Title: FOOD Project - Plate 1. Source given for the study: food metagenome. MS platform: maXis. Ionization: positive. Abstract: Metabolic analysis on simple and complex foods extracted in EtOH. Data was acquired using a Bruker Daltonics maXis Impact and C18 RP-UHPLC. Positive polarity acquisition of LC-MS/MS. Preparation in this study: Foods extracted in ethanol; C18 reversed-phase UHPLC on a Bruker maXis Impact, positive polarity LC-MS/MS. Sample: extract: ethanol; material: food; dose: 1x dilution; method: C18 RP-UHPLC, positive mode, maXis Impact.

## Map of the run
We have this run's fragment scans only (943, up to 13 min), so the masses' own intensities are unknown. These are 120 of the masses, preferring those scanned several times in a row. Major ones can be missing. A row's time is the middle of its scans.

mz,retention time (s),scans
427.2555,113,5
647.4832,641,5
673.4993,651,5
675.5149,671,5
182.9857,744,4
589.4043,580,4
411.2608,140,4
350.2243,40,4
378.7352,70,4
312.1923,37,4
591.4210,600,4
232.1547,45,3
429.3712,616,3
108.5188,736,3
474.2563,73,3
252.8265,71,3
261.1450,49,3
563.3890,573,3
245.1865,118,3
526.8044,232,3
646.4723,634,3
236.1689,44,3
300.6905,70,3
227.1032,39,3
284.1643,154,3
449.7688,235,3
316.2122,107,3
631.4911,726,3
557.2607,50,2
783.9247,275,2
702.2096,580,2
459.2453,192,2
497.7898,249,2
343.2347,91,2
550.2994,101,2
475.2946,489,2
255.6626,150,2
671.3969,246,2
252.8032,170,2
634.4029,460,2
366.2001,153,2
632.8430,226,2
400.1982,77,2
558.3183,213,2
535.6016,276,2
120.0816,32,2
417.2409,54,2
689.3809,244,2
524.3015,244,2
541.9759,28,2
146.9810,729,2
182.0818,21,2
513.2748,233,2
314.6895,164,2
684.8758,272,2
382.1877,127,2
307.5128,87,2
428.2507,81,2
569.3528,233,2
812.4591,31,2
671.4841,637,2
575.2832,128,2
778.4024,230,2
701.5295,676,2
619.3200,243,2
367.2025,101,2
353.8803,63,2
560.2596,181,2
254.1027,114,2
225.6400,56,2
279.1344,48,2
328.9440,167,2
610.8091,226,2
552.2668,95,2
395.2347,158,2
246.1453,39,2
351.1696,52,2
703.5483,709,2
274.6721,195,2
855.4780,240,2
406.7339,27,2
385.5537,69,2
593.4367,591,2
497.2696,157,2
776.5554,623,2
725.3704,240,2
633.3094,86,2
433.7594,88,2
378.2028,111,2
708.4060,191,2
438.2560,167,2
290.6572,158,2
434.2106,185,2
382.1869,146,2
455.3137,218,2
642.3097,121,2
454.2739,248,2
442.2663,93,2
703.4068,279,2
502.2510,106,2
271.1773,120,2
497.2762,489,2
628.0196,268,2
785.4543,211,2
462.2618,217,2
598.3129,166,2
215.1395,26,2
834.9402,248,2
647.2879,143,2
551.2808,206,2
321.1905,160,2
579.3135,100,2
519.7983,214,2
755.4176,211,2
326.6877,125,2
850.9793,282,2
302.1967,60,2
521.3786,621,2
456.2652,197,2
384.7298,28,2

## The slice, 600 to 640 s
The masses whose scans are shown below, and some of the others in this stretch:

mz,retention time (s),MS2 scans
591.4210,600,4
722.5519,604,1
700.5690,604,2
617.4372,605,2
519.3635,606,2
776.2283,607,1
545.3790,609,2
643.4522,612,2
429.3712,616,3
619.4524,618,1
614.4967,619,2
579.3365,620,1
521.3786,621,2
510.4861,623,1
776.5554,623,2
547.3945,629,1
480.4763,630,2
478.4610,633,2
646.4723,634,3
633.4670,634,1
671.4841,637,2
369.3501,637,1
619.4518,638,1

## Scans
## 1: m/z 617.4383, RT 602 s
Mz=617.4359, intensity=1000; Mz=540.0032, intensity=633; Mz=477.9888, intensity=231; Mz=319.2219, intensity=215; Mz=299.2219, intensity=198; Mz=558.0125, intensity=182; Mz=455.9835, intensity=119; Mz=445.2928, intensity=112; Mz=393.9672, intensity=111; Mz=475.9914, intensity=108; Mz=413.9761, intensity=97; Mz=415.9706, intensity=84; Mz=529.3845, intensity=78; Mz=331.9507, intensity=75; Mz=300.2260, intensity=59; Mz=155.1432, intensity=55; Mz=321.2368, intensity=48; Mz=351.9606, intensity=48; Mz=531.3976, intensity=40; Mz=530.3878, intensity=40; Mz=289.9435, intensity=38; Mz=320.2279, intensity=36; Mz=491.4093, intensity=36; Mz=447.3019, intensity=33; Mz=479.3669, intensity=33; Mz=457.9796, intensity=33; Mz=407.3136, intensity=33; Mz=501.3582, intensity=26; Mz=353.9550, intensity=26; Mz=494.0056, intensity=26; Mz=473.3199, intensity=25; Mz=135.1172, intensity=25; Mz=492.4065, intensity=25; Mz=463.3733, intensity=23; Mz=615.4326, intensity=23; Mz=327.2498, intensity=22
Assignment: Best ion formula, uncertain: C35H62NaO7+.

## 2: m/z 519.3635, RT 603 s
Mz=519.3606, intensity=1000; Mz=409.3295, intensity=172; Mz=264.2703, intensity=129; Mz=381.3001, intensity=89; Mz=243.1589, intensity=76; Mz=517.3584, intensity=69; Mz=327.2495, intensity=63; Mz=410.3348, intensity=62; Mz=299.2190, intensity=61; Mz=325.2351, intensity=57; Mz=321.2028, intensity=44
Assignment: Best ion formula, uncertain: C29H52NaO6+.
Annotated peaks:
  299.2190 = C15H32NaO4+
  321.2028 = C17H30NaO4+ loss of C12H22O2
  327.2495 = C17H36NaO4+ loss of C12H16O2

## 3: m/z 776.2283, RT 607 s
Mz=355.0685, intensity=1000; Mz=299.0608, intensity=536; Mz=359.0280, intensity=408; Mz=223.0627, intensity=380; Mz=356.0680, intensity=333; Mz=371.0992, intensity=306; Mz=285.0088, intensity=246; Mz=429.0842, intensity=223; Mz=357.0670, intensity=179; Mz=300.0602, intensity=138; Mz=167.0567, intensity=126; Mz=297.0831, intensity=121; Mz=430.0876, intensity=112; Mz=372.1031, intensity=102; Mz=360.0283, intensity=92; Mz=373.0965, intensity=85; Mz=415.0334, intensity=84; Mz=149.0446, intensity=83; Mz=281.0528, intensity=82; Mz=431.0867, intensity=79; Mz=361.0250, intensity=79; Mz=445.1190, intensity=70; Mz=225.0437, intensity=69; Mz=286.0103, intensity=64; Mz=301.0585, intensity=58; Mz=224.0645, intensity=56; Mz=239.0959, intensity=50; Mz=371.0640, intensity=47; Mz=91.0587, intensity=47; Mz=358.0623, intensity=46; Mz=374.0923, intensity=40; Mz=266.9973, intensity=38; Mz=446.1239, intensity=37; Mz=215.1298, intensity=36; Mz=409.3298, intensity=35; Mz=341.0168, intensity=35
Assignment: Reads as siloxane background ion.

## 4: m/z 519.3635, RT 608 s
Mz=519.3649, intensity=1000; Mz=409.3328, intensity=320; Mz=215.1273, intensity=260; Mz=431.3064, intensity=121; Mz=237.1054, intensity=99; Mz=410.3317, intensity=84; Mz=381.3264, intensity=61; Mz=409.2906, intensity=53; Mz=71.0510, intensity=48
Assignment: Best ion formula, uncertain: C29H52NaO6+.
Annotated peaks:
  71.0510 = C4H7O+
  409.2906 = C22H42NaO5+ loss of C7H10O
  519.3649 = C29H52NaO6+ (precursor)

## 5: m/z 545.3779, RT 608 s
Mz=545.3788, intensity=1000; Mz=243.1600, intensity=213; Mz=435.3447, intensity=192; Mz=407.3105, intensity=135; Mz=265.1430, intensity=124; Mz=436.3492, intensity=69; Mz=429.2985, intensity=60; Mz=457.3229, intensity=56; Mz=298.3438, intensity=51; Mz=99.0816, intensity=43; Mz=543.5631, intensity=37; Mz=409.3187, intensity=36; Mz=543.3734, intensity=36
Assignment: Best ion formula, uncertain: C31H54NaO6+.
Annotated peaks:
  99.0816 = C6H11O+
  407.3105 = C23H44NaO4+ loss of C8H10O2
  429.2985 = C25H42NaO4+ loss of C6H12O2

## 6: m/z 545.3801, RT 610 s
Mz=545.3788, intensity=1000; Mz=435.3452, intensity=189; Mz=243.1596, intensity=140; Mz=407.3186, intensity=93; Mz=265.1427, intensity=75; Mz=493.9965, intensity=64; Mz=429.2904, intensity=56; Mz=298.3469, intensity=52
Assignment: Best ion formula, uncertain: C31H54NaO6+.

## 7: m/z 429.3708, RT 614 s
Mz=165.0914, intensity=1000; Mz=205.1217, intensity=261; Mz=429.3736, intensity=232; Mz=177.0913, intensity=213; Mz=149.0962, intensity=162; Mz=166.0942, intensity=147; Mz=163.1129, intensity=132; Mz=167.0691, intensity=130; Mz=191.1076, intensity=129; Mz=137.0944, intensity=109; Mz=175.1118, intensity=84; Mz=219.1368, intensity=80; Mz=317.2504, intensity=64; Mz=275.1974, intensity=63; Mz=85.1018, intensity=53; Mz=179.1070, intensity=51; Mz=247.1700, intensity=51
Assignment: Best ion formula, uncertain: C29H49O2+.
Annotated peaks:
  85.1018 = C6H13+
  149.0962 = C10H13O+
  163.1129 = C11H15O+
  165.0914 = C10H13O2+
  175.1118 = C12H15O+
  177.0913 = C11H13O2+
  179.1070 = C11H15O2+
  191.1076 = C12H15O2+
  205.1217 = C13H17O2+
  219.1368 = C14H19O2+
  247.1700 = C16H23O2+ loss of C13H26
  317.2504 = C21H33O2+ loss of C8H16
  429.3736 = C29H49O2+ (precursor)

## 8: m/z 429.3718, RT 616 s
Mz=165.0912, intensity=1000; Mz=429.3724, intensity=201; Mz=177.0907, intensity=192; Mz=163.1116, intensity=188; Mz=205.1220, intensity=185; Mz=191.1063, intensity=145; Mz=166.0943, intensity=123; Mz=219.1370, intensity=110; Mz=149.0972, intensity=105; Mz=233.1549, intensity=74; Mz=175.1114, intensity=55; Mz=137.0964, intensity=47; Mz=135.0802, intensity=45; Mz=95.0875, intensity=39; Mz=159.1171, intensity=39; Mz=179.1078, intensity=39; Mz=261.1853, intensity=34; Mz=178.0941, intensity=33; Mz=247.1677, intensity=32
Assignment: The ion is C29H49O2+.
Annotated peaks:
  135.0802 = C9H11O+
  137.0964 = C9H13O+
  149.0972 = C10H13O+
  163.1116 = C11H15O+
  165.0912 = C10H13O2+
  175.1114 = C12H15O+
  177.0907 = C11H13O2+
  191.1063 = C12H15O2+
  205.1220 = C13H17O2+
  219.1370 = C14H19O2+
  233.1549 = C15H21O2+ loss of C14H28
  429.3724 = C29H49O2+ (precursor)
Possible structures (probability):
  Cc1c(C)c2c(c(C)c1O)C=CC(C)(CCCC(C)CCCC(C)CCCC(C)C)O2 as [M+H]+ (0.12)
  Tocopherylquinone, CC1=C(C)C(=O)C(CCC(C)(O)CCCC(C)CCCC(C)CCCC(C)C)=C(C)C1=O as [M+H-H2O]+ (0.09)
  Cc1c(C)c2c(c(C)c1O)CCC(C)(CCCC(C)CCCC(C)CCCC(C)(C)O)O2 as [M+H-H2O]+ (0.04)
  13-hydroxy-alpha-tocopherol, Cc1c(C)c2c(c(C)c1O)CCC(C)(CCCC(C)CCCC(C)CCCC(C)CO)O2 as [M+H-H2O]+ (0.03)
  not listed (0.72)

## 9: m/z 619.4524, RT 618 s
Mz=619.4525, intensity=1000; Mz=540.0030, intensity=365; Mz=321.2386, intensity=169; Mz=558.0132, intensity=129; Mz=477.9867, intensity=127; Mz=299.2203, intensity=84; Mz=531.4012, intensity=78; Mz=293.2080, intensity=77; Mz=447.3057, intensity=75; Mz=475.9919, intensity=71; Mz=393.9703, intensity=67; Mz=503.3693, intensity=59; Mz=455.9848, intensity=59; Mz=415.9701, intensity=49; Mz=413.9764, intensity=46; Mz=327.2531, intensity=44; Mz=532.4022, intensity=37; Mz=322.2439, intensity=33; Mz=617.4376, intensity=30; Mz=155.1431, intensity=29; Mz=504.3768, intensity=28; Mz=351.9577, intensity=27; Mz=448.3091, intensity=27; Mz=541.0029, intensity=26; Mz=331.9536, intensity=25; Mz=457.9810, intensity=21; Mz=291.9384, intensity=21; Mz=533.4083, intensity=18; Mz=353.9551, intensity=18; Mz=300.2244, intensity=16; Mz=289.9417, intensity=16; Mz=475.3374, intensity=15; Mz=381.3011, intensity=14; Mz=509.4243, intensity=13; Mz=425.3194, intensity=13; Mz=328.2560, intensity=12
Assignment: Best ion formula, uncertain: C35H64NaO7+.

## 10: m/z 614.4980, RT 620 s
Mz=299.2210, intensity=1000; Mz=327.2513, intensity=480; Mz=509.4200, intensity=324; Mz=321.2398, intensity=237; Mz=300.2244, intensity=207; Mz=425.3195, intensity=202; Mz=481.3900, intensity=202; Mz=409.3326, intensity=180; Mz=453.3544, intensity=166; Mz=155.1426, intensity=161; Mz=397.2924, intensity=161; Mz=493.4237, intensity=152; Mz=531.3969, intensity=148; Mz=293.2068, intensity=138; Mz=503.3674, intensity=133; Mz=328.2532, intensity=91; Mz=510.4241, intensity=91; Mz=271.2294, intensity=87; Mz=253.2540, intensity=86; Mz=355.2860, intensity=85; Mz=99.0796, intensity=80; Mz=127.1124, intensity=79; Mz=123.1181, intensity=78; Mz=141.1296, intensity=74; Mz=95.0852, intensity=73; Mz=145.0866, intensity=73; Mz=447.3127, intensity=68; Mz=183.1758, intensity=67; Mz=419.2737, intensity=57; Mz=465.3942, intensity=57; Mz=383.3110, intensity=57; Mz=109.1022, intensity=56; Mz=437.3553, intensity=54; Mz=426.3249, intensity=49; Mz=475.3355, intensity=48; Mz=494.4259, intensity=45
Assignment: Best ion formula, uncertain: C35H68NO7+. Another ion of the same compound would help confirm this.
Annotated peaks:
  95.0852 = C7H11+
  99.0796 = C6H11O+
  109.1022 = C8H13+
  123.1181 = C9H15+
  127.1124 = C8H15O+
  141.1296 = C9H17O+
  145.0866 = C7H13O3+
  155.1426 = C10H19O+
  183.1758 = C12H23O+
  253.2540 = C17H33O+
  271.2294 = C16H31O3+
  299.2210 = C17H31O4+
  321.2398 = C20H33O3+
  327.2513 = C19H35O4+
  355.2860 = C21H39O4+
  397.2924 = C23H41O5+
  409.3326 = C25H45O4+
  453.3544 = C27H49O5+ loss of C8H19NO2
  465.3942 = C29H53O4+ loss of C6H15NO3
  481.3900 = C29H53O5+ loss of C6H15NO2
  493.4237 = C31H57O4+ loss of C4H11NO3
  509.4200 = C31H57O5+ loss of C4H11NO2

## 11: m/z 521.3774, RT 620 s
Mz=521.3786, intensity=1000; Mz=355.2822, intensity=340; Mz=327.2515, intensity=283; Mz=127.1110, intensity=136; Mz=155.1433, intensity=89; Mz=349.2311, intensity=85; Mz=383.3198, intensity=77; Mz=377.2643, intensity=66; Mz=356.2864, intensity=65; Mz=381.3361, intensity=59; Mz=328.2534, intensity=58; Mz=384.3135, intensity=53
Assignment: Best ion formula, uncertain: C29H54NaO6+.
Annotated peaks:
  127.1110 = C8H15O+
  155.1433 = C10H19O+
  377.2643 = C21H38NaO4+ loss of C8H16O2
  383.3198 = C23H43O4+ loss of C6H11NaO2
  521.3786 = C29H54NaO6+ (precursor)

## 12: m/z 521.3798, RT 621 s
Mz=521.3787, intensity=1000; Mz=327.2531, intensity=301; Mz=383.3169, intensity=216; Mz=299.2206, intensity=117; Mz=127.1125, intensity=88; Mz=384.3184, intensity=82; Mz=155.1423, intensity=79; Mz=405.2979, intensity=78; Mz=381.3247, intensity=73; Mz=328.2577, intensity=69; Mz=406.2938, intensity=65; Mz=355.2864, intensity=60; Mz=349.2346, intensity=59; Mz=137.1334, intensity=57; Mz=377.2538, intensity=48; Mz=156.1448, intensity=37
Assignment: C29H54NaO6+; most likely C29H54O6 as [M+Na]+. No structure assigned. Likely class: Glycerolipids.
Annotated peaks:
  127.1125 = C8H15O+
  137.1334 = C10H17+
  155.1423 = C10H19O+
  349.2346 = C19H34NaO4+ loss of C10H20O2
  405.2979 = C23H42NaO4+ loss of C6H12O2
  521.3787 = C29H54NaO6+ (precursor)

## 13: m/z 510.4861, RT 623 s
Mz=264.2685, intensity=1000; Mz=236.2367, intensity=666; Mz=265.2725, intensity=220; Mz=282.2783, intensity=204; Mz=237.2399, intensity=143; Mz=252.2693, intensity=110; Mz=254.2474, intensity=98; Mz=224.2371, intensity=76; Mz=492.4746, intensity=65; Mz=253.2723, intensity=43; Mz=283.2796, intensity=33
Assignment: Tentatively the lipid Cer 32:1;O2 (C32H63NO3, [M+H]+).
Annotated peaks:
  224.2371 = C15H30N+
  236.2367 = C16H30N+
  252.2693 = C17H34N+
  254.2474 = C16H32NO+
  264.2685 = C18H34N+
  282.2783 = C18H36NO+
  492.4746 = C32H62NO2+ loss of H2O

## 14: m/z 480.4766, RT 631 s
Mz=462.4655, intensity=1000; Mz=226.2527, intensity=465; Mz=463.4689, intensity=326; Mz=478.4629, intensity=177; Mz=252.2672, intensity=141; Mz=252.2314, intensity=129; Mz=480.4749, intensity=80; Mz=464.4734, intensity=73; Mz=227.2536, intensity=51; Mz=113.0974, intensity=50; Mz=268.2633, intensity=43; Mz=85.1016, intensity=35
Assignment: The ion is C31H62NO2+.
Annotated peaks:
  113.0974 = C7H13O+
  226.2527 = C15H32N+
  252.2314 = C16H30NO+
  252.2672 = C17H34N+
  268.2633 = C17H34NO+
  462.4655 = C31H60NO+ loss of H2O
  480.4749 = C31H62NO2+ (precursor)
Possible structures for C31H61NO2 [M+H]+ (probability):
  CCCCCC=CCCCCCCCCNC(=O)CC(O)CCCCCCCCCCCCC (in silico) (0.07)
  CCCCCCCCCCCCCC=CC(O)CNC(=O)CCCCCCCCCCCCC (in silico) (0.03)
  not listed (0.90)

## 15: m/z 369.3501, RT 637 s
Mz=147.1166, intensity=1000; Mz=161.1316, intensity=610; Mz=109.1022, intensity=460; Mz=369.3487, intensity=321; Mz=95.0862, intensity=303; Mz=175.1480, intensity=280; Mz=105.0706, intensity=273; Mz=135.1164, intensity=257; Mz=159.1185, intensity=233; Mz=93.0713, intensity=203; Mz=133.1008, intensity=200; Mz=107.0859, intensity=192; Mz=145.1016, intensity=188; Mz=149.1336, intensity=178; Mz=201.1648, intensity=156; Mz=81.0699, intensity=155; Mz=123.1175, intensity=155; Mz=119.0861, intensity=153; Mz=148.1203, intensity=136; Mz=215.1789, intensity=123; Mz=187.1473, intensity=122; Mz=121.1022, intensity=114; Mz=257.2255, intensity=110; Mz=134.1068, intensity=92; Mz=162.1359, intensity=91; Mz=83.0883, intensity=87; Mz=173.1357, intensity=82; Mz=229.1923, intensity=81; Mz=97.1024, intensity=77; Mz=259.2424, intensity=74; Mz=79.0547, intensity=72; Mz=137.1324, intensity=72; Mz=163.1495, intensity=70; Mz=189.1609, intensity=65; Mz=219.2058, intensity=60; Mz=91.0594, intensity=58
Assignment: [M+H-2H2O]+ of C27H48O2; a weak lead is 5-beta-cholestan-3-beta,6-beta-diol, CC(C)CCCC(C)C1CCC2C3CC(O)C4CC(O)CCC4(C)C3CCC12C or something close to it. Likely class: Steroids and steroid derivatives.
Annotated peaks:
  79.0547 = C6H7+
  81.0699 = C6H9+
  93.0713 = C7H9+
  95.0862 = C7H11+
  97.1024 = C7H13+
  105.0706 = C8H9+
  107.0859 = C8H11+
  109.1022 = C8H13+
  119.0861 = C9H11+
  121.1022 = C9H13+
  123.1175 = C9H15+
  133.1008 = C10H13+
  135.1164 = C10H15+
  137.1324 = C10H17+
  145.1016 = C11H13+
  147.1166 = C11H15+
  149.1336 = C11H17+
  159.1185 = C12H15+
  161.1316 = C12H17+
  163.1495 = C12H19+
  175.1480 = C13H19+ loss of C14H26
  187.1473 = C14H19+ loss of C13H26
  201.1648 = C15H21+ loss of C12H24
  215.1789 = C16H23+ loss of C11H22
  257.2255 = C19H29+ loss of C8H16
  259.2424 = C19H31+ loss of C8H14
  369.3487 = C27H45+ (precursor)

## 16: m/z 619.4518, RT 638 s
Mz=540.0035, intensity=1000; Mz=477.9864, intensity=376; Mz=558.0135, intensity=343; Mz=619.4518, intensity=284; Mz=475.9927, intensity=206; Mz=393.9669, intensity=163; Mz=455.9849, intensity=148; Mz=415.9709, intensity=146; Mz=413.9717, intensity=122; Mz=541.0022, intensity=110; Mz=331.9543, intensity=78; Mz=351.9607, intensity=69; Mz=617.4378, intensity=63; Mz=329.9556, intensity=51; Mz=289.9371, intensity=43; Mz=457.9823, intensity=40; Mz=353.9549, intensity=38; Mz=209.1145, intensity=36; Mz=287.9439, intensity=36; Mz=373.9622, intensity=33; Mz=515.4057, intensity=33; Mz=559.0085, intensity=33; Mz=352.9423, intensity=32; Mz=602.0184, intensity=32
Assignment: Best ion formula, uncertain: C35H64NaO7+. This scan alone may not settle the call. Much of the strong signal is not assigned to this ion.

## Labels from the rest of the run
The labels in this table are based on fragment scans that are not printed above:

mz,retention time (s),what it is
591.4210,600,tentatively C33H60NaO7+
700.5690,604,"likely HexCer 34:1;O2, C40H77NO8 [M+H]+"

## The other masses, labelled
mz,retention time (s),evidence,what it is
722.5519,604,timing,probably [M+Na]+ of the molecule that gives 700.5690 (likely HexCer 34:1;O2)
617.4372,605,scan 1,tentatively C35H62NaO7+
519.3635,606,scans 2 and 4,tentatively C29H52NaO6+
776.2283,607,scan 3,probably a siloxane background ion
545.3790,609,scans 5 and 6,tentatively C31H54NaO6+
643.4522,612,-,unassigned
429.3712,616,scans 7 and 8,tentatively C29H49O2+
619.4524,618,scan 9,tentatively C35H64NaO7+
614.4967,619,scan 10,tentatively C35H68NO7+
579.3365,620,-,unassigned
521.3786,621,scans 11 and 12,probably C29H54O6 [M+Na]+
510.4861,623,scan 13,"tentatively Cer 32:1;O2, C32H63NO3 [M+H]+"
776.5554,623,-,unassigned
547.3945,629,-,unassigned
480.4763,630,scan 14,C31H62NO2+
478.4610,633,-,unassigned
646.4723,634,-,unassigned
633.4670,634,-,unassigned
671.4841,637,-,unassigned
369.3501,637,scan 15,"tentatively 5-beta-cholestan-3-beta,6-beta-diol or an isomer, C27H48O2 [M+H-2H2O]+"
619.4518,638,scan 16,tentatively C35H64NaO7+ (the spectrum may be mixed)

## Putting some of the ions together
- At 604 s, 2 masses probably come from one molecule, likely HexCer 34:1;O2 (C40H77NO8): 700.5690 [M+H]+ and 722.5519 [M+Na]+.